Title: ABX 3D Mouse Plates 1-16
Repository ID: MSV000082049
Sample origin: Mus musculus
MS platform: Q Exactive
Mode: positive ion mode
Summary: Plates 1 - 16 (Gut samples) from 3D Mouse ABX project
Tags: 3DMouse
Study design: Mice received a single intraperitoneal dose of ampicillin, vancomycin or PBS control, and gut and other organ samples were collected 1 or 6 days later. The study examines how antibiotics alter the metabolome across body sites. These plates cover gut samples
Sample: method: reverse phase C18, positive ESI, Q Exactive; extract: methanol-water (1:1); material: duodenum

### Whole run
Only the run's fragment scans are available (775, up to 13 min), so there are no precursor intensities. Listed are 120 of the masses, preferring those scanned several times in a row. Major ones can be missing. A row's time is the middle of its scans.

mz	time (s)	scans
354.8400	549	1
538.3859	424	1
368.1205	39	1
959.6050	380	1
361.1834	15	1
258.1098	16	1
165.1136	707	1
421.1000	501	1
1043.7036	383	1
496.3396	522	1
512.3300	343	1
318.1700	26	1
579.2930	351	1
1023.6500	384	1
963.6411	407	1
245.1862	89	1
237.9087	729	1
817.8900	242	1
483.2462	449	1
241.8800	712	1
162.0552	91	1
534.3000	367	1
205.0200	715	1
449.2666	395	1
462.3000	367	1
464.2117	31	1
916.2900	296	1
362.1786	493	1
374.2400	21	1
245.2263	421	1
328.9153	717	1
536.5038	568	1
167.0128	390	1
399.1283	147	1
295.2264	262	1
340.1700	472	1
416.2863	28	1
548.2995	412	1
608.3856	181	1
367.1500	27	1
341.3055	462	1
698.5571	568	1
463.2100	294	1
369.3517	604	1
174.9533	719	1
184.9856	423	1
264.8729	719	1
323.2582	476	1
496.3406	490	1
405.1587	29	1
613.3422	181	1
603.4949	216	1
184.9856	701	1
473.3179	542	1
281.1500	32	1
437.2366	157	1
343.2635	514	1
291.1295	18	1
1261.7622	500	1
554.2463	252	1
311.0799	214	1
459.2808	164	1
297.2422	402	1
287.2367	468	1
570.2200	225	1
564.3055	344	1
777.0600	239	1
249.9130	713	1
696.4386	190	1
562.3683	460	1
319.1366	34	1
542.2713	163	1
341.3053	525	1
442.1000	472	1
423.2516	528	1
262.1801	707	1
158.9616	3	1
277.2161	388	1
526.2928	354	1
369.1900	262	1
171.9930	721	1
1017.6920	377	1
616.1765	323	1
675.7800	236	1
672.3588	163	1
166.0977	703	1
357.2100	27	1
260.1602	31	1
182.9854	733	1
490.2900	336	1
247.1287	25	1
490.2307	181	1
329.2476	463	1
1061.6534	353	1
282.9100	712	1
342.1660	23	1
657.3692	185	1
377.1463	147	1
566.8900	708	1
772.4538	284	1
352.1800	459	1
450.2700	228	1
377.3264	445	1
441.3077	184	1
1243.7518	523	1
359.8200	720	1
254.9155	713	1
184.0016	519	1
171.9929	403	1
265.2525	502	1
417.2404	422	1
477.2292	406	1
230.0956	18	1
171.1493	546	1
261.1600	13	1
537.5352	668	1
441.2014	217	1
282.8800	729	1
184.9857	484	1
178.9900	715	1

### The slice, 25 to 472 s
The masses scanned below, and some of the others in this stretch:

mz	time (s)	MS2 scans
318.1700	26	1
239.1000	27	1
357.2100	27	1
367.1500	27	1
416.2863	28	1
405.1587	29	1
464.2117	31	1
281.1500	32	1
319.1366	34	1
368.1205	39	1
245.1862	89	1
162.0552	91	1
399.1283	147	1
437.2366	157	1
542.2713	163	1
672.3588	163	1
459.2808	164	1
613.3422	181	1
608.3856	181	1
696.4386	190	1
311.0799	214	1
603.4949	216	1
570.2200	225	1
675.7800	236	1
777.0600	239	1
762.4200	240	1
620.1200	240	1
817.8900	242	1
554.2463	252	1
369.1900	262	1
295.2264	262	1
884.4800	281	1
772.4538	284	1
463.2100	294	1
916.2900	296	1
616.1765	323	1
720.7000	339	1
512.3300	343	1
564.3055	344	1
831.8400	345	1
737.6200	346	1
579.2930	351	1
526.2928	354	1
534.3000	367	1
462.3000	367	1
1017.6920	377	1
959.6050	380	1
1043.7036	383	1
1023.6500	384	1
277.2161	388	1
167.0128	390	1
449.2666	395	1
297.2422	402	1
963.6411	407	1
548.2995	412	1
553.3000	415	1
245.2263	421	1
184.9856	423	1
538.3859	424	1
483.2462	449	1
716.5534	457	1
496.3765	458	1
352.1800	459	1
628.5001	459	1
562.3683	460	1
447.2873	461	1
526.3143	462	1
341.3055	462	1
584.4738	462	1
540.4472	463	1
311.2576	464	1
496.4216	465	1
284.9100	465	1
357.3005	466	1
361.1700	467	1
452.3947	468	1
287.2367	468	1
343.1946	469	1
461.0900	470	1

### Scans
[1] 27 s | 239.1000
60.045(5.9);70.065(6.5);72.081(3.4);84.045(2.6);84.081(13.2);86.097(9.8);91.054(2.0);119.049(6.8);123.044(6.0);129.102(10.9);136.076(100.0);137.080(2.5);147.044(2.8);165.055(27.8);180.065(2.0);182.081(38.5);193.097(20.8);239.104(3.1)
Tentative composition C9H16N2NaO4+. This ion alone may not settle the call. Confidence 0.85.

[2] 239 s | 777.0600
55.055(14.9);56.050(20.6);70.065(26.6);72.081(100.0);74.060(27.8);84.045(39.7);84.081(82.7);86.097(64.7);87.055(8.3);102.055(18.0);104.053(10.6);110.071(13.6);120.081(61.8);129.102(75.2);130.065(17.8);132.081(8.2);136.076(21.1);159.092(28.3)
Small ions: 129.102 C6H13N2O+, 120.081 C8H10N+, 86.097 C5H12N+, 84.081 C5H10N+, 72.081 C4H10N+. Formula: undetermined. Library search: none.

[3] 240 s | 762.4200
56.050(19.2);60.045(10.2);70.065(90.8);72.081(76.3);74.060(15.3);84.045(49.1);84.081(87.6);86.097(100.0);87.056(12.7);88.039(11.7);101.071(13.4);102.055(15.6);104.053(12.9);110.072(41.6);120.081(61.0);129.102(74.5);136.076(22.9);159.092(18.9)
Small ions: 129.102 C6H13N2O+, 86.097 C5H12N+, 84.081 C5H10N+, 72.081 C4H10N+, 70.065 C4H8N+. Formula: undetermined. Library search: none.

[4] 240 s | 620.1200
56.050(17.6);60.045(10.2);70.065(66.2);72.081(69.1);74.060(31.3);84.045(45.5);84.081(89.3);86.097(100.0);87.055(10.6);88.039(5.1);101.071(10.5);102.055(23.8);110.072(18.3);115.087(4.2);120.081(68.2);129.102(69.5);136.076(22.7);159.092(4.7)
Small ions: 129.102 C6H13N2O+, 120.081 C8H10N+, 86.097 C5H12N+, 84.081 C5H10N+, 72.081 C4H10N+. Tentative formulas, best first: C22H26N3O18+, score 0.10. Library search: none.

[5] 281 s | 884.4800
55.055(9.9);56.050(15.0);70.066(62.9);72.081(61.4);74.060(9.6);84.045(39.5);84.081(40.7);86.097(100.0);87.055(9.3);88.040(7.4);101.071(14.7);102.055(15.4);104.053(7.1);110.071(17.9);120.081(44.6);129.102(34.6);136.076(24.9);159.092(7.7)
Small ions: 120.081 C8H10N+, 86.097 C5H12N+, 84.081 C5H10N+, 72.081 C4H10N+, 70.066 C4H8N+. Formula: undetermined. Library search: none.

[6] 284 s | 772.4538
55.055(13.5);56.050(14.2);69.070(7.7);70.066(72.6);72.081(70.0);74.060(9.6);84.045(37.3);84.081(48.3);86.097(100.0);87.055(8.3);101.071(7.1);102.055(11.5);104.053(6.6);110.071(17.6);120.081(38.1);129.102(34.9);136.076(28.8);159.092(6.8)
Small ions: 120.081 C8H10N+, 86.097 C5H12N+, 84.081 C5H10N+, 72.081 C4H10N+, 70.066 C4H8N+. Formula: undetermined. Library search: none.

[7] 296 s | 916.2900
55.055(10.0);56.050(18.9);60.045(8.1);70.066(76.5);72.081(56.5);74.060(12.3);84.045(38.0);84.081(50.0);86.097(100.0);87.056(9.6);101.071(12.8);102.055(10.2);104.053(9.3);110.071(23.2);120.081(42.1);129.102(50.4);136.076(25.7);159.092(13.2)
Small ions: 129.102 C6H13N2O+, 86.097 C5H12N+, 84.081 C5H10N+, 72.081 C4H10N+, 70.066 C4H8N+. Formula: undetermined. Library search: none.

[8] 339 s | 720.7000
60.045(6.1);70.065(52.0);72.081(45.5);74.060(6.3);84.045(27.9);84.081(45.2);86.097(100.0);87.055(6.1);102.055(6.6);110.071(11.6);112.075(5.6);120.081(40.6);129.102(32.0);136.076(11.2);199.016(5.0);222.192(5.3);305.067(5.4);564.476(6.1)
Small ions: 120.081 C8H10N+, 86.097 C5H12N+, 84.081 C5H10N+, 72.081 C4H10N+, 70.065 C4H8N+. Tentative formulas, best first: C50H90NO+, score 0.52. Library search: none.

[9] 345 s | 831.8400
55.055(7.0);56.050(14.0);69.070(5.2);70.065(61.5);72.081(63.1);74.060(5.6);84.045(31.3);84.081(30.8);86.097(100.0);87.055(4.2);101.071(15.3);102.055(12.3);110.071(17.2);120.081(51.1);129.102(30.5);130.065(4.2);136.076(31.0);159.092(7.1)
Small ions: 120.081 C8H10N+, 86.097 C5H12N+, 84.045 C4H6NO+, 72.081 C4H10N+, 70.065 C4H8N+. Formula: undetermined. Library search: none.

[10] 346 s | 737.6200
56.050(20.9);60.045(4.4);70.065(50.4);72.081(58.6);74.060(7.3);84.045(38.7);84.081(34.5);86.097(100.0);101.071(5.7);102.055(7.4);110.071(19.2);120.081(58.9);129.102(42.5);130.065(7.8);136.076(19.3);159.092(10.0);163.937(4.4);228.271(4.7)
Small ions: 129.102 C6H13N2O+, 120.081 C8H10N+, 86.097 C5H12N+, 72.081 C4H10N+, 70.065 C4H8N+. Tentative formulas, best first: C47H81N2O4+, score 0.13. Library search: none.

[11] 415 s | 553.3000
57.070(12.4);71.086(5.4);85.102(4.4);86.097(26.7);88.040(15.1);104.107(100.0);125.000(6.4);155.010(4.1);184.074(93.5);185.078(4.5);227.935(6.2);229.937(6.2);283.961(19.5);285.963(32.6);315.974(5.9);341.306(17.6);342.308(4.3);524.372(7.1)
Small ions: 104.107 C5H14NO+, 88.040 C3H6NO2+, 86.097 C5H12N+, 71.086 C5H11+, 57.070 C4H9+. Formula: undetermined. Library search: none.

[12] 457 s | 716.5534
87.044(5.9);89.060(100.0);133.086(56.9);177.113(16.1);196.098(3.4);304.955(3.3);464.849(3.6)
Likely formula C36H74O12 ([M+NH4]+, ion C36H78NO12+). Confidence 0.75. Class: Organooxygen compounds.
Structure candidates for C36H74O12 [M+NH4]+, most likely first:
CCCCCCCCCCCCCCOCCOCCOCCOCCOCCOCCOCCOCCOCCOCCOCCO, p=46%
other, p=54%

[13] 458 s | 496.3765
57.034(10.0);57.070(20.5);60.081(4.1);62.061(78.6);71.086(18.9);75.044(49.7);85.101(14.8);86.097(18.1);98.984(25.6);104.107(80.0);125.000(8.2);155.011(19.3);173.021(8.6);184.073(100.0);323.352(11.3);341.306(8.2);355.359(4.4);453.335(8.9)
Assigned ions: 184.073 C5H15NO4P+, 104.107 C5H14NO+, 98.984 H4O4P+, 75.044 C3H7O2+, 62.061 C2H8NO+, 57.070 C4H9+. A weak lead: LPE O-20:0, C25H54NO6P, [M+H]+. Confidence 0.61.

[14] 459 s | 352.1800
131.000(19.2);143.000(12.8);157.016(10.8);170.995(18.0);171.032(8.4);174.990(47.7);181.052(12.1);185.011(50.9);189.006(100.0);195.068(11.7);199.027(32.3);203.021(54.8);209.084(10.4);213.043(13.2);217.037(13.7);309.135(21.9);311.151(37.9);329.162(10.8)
Reads as metal adduct ion. Confidence 0.76.

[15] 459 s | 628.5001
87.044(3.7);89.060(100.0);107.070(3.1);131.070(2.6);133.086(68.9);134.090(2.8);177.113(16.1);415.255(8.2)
Peaks explained: 415.255 C18H39O10+, 177.113 C8H17O4+, 133.086 C6H13O3+, 89.060 C4H9O2+. [M+NH4]+ of C32H66O10; a weak lead is CCCCCCCCCCCCCCOCCOCCOCCOCCOCCOCCOCCOCCOCCO or something close to it. Confidence 0.66.

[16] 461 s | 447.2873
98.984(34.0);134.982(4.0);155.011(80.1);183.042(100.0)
Tentative formulas, best first: C23H44O6P+, score 0.65. Top candidate: [M+H]+ of C23H43O6P. Under C23H44O6P+: fragments: 183.042 C5H12O5P+, 155.011 C3H8O5P+, 98.984 H4O4P+. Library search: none.

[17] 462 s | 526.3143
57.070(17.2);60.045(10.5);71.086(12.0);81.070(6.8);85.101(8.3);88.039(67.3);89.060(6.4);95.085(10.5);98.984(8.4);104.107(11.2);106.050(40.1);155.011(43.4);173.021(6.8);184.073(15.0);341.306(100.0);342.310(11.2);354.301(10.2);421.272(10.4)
Peaks explained: 341.306 C21H41O3+, 88.039 C3H6NO2+. A weak lead: LPS 18:0, C24H48NO9P, [M+H]+. Confidence 0.92.

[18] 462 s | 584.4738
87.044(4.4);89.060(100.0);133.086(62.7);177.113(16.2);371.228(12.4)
Assigned ions: 177.113 C8H17O4+, 133.086 C6H13O3+, 89.060 C4H9O2+. [M+NH4]+ of C30H62O9; a weak lead is CCCCCCCCCCCCCCOCCOCCOCCOCCOCCOCCOCCOCCO or something close to it. Confidence 0.60.

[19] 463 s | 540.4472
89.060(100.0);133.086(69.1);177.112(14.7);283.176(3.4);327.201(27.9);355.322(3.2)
[M+NH4]+ of C28H58O8; a weak lead is CCCCCCCCCCCCCCOCCOCCOCCOCCOCCOCCOCCO or something close to it. Confidence 0.61. Class: Organooxygen compounds.

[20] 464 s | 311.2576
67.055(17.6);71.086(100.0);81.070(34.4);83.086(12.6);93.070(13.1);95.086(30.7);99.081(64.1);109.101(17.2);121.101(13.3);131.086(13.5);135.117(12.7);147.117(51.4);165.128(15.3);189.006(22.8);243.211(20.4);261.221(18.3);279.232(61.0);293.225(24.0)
Precursor loses CH4O to 279.232. Assigned ions: 99.081 C6H11O+, 71.086 C5H11+. A weak lead: FA 18:2;O methyl ester, C19H34O3, [M+H]+. Confidence 0.64.

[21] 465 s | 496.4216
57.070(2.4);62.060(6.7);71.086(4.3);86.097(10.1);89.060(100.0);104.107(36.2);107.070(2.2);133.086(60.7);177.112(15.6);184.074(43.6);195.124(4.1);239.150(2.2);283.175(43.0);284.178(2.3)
Small ions: 133.086 C6H13O3+, 104.107 C5H14NO+, 89.060 C4H9O2+, 86.097 C5H12N+, 62.060 C2H8NO+. Formula: undetermined. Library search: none.

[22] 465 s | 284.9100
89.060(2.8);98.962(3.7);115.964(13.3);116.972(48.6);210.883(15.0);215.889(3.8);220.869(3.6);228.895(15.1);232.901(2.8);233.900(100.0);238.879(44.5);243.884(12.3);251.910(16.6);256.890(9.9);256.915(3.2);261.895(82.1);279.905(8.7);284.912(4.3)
Reads as inorganic or metal-containing ion. Confidence 0.80.

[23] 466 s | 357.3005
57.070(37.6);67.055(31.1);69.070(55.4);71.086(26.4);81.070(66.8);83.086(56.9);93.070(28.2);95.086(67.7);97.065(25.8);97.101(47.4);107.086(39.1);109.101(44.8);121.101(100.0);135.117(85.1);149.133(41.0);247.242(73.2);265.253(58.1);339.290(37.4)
Precursor loses H2O to 339.290. A weak lead: MG 18:1, C21H40O4, [M+H]+. Confidence 0.51.

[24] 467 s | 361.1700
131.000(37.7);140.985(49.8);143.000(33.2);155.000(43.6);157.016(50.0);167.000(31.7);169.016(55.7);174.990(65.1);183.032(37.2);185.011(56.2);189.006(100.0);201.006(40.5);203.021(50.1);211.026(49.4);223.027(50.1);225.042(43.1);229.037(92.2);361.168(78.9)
Likely nickel adduct ion: NiC17H35O2S+. Confidence 0.69.

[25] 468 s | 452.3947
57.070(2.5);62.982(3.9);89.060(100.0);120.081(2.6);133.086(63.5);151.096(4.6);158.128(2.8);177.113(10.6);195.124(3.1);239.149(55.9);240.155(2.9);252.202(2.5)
Likely CCCCCCCCCCCCCCOCCOCCOCCOCCOCCO or a close isomer (C24H50O6, [M+NH4]+). Confidence 0.74.

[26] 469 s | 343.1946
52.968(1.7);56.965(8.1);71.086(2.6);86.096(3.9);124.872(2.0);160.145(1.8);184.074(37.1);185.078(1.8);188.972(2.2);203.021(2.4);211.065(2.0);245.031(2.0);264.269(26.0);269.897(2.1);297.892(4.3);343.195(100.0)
Small ions: 86.096 C5H12N+, 71.086 C5H11+. Formula: undetermined. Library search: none.

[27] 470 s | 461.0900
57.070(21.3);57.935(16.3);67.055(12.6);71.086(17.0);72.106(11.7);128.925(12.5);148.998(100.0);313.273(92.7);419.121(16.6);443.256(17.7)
Small ions: 71.086 C5H11+, 67.055 C5H7+, 57.070 C4H9+. Formula: undetermined. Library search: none.

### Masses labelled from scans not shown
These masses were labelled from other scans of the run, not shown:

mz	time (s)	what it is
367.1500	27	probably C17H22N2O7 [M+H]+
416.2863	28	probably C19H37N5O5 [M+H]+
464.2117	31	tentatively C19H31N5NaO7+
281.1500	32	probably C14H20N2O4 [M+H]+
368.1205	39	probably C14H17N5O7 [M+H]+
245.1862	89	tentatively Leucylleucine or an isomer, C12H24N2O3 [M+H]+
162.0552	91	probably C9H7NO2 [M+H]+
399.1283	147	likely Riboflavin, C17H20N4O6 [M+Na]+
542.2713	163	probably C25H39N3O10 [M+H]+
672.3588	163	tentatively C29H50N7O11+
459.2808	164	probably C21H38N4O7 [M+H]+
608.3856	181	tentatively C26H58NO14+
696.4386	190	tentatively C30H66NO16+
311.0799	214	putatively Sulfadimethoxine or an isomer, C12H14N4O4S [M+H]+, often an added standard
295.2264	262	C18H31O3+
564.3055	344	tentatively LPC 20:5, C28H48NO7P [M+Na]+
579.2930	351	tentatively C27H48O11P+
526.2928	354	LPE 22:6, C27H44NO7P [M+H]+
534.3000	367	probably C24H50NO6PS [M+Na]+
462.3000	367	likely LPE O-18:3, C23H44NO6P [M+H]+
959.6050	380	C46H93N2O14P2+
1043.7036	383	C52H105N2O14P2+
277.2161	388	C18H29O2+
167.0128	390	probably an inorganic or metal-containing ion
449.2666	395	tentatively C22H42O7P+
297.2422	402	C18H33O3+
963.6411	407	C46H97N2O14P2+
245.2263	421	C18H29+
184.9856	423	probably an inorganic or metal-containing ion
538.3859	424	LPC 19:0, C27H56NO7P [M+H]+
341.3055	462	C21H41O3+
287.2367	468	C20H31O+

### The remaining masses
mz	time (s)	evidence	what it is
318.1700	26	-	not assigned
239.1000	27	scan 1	tentatively C9H16N2NaO4+
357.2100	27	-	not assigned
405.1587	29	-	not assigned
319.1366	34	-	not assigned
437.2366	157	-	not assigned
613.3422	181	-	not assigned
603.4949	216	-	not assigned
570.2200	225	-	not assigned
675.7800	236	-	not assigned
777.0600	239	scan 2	not assigned
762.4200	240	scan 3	not assigned
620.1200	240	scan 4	not assigned
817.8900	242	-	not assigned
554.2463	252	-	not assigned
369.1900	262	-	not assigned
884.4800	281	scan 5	not assigned
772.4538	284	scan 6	not assigned
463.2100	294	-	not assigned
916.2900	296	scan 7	not assigned
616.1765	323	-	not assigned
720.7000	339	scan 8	not assigned
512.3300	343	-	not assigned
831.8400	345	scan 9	not assigned
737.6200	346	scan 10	not assigned
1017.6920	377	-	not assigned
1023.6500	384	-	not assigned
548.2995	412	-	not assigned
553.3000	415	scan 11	not assigned
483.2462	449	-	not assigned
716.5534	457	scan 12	probably C36H74O12 [M+NH4]+, in a PEG-type series, so probably a contaminant
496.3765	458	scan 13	tentatively LPE O-20:0, C25H54NO6P [M+H]+
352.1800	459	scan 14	probably a metal adduct ion
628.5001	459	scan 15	tentatively CCCCCCCCCCCCCCOCCOCCOCCOCCOCCOCCOCCOCCOCCO or an isomer, C32H66O10 [M+NH4]+, usually a lab contaminant
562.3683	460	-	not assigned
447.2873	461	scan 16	not assigned
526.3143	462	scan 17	tentatively LPS 18:0, C24H48NO9P [M+H]+
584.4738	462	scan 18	tentatively CCCCCCCCCCCCCCOCCOCCOCCOCCOCCOCCOCCOCCO or an isomer, C30H62O9 [M+NH4]+, usually a lab contaminant
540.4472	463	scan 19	tentatively CCCCCCCCCCCCCCOCCOCCOCCOCCOCCOCCOCCO or an isomer, C28H58O8 [M+NH4]+, usually a lab contaminant
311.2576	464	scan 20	tentatively FA 18:2;O methyl ester, C19H34O3 [M+H]+
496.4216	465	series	likely an ethoxylated polymer, in a series with steps of C2H4O
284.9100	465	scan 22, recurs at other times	probably an inorganic or metal-containing ion (perhaps background, or a peak's tail)
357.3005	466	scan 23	tentatively MG 18:1, C21H40O4 [M+H]+
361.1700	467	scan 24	probably a nickel adduct ion
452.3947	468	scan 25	likely CCCCCCCCCCCCCCOCCOCCOCCOCCOCCO or an isomer, C24H50O6 [M+NH4]+, usually a lab contaminant
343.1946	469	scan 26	not assigned
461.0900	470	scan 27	not assigned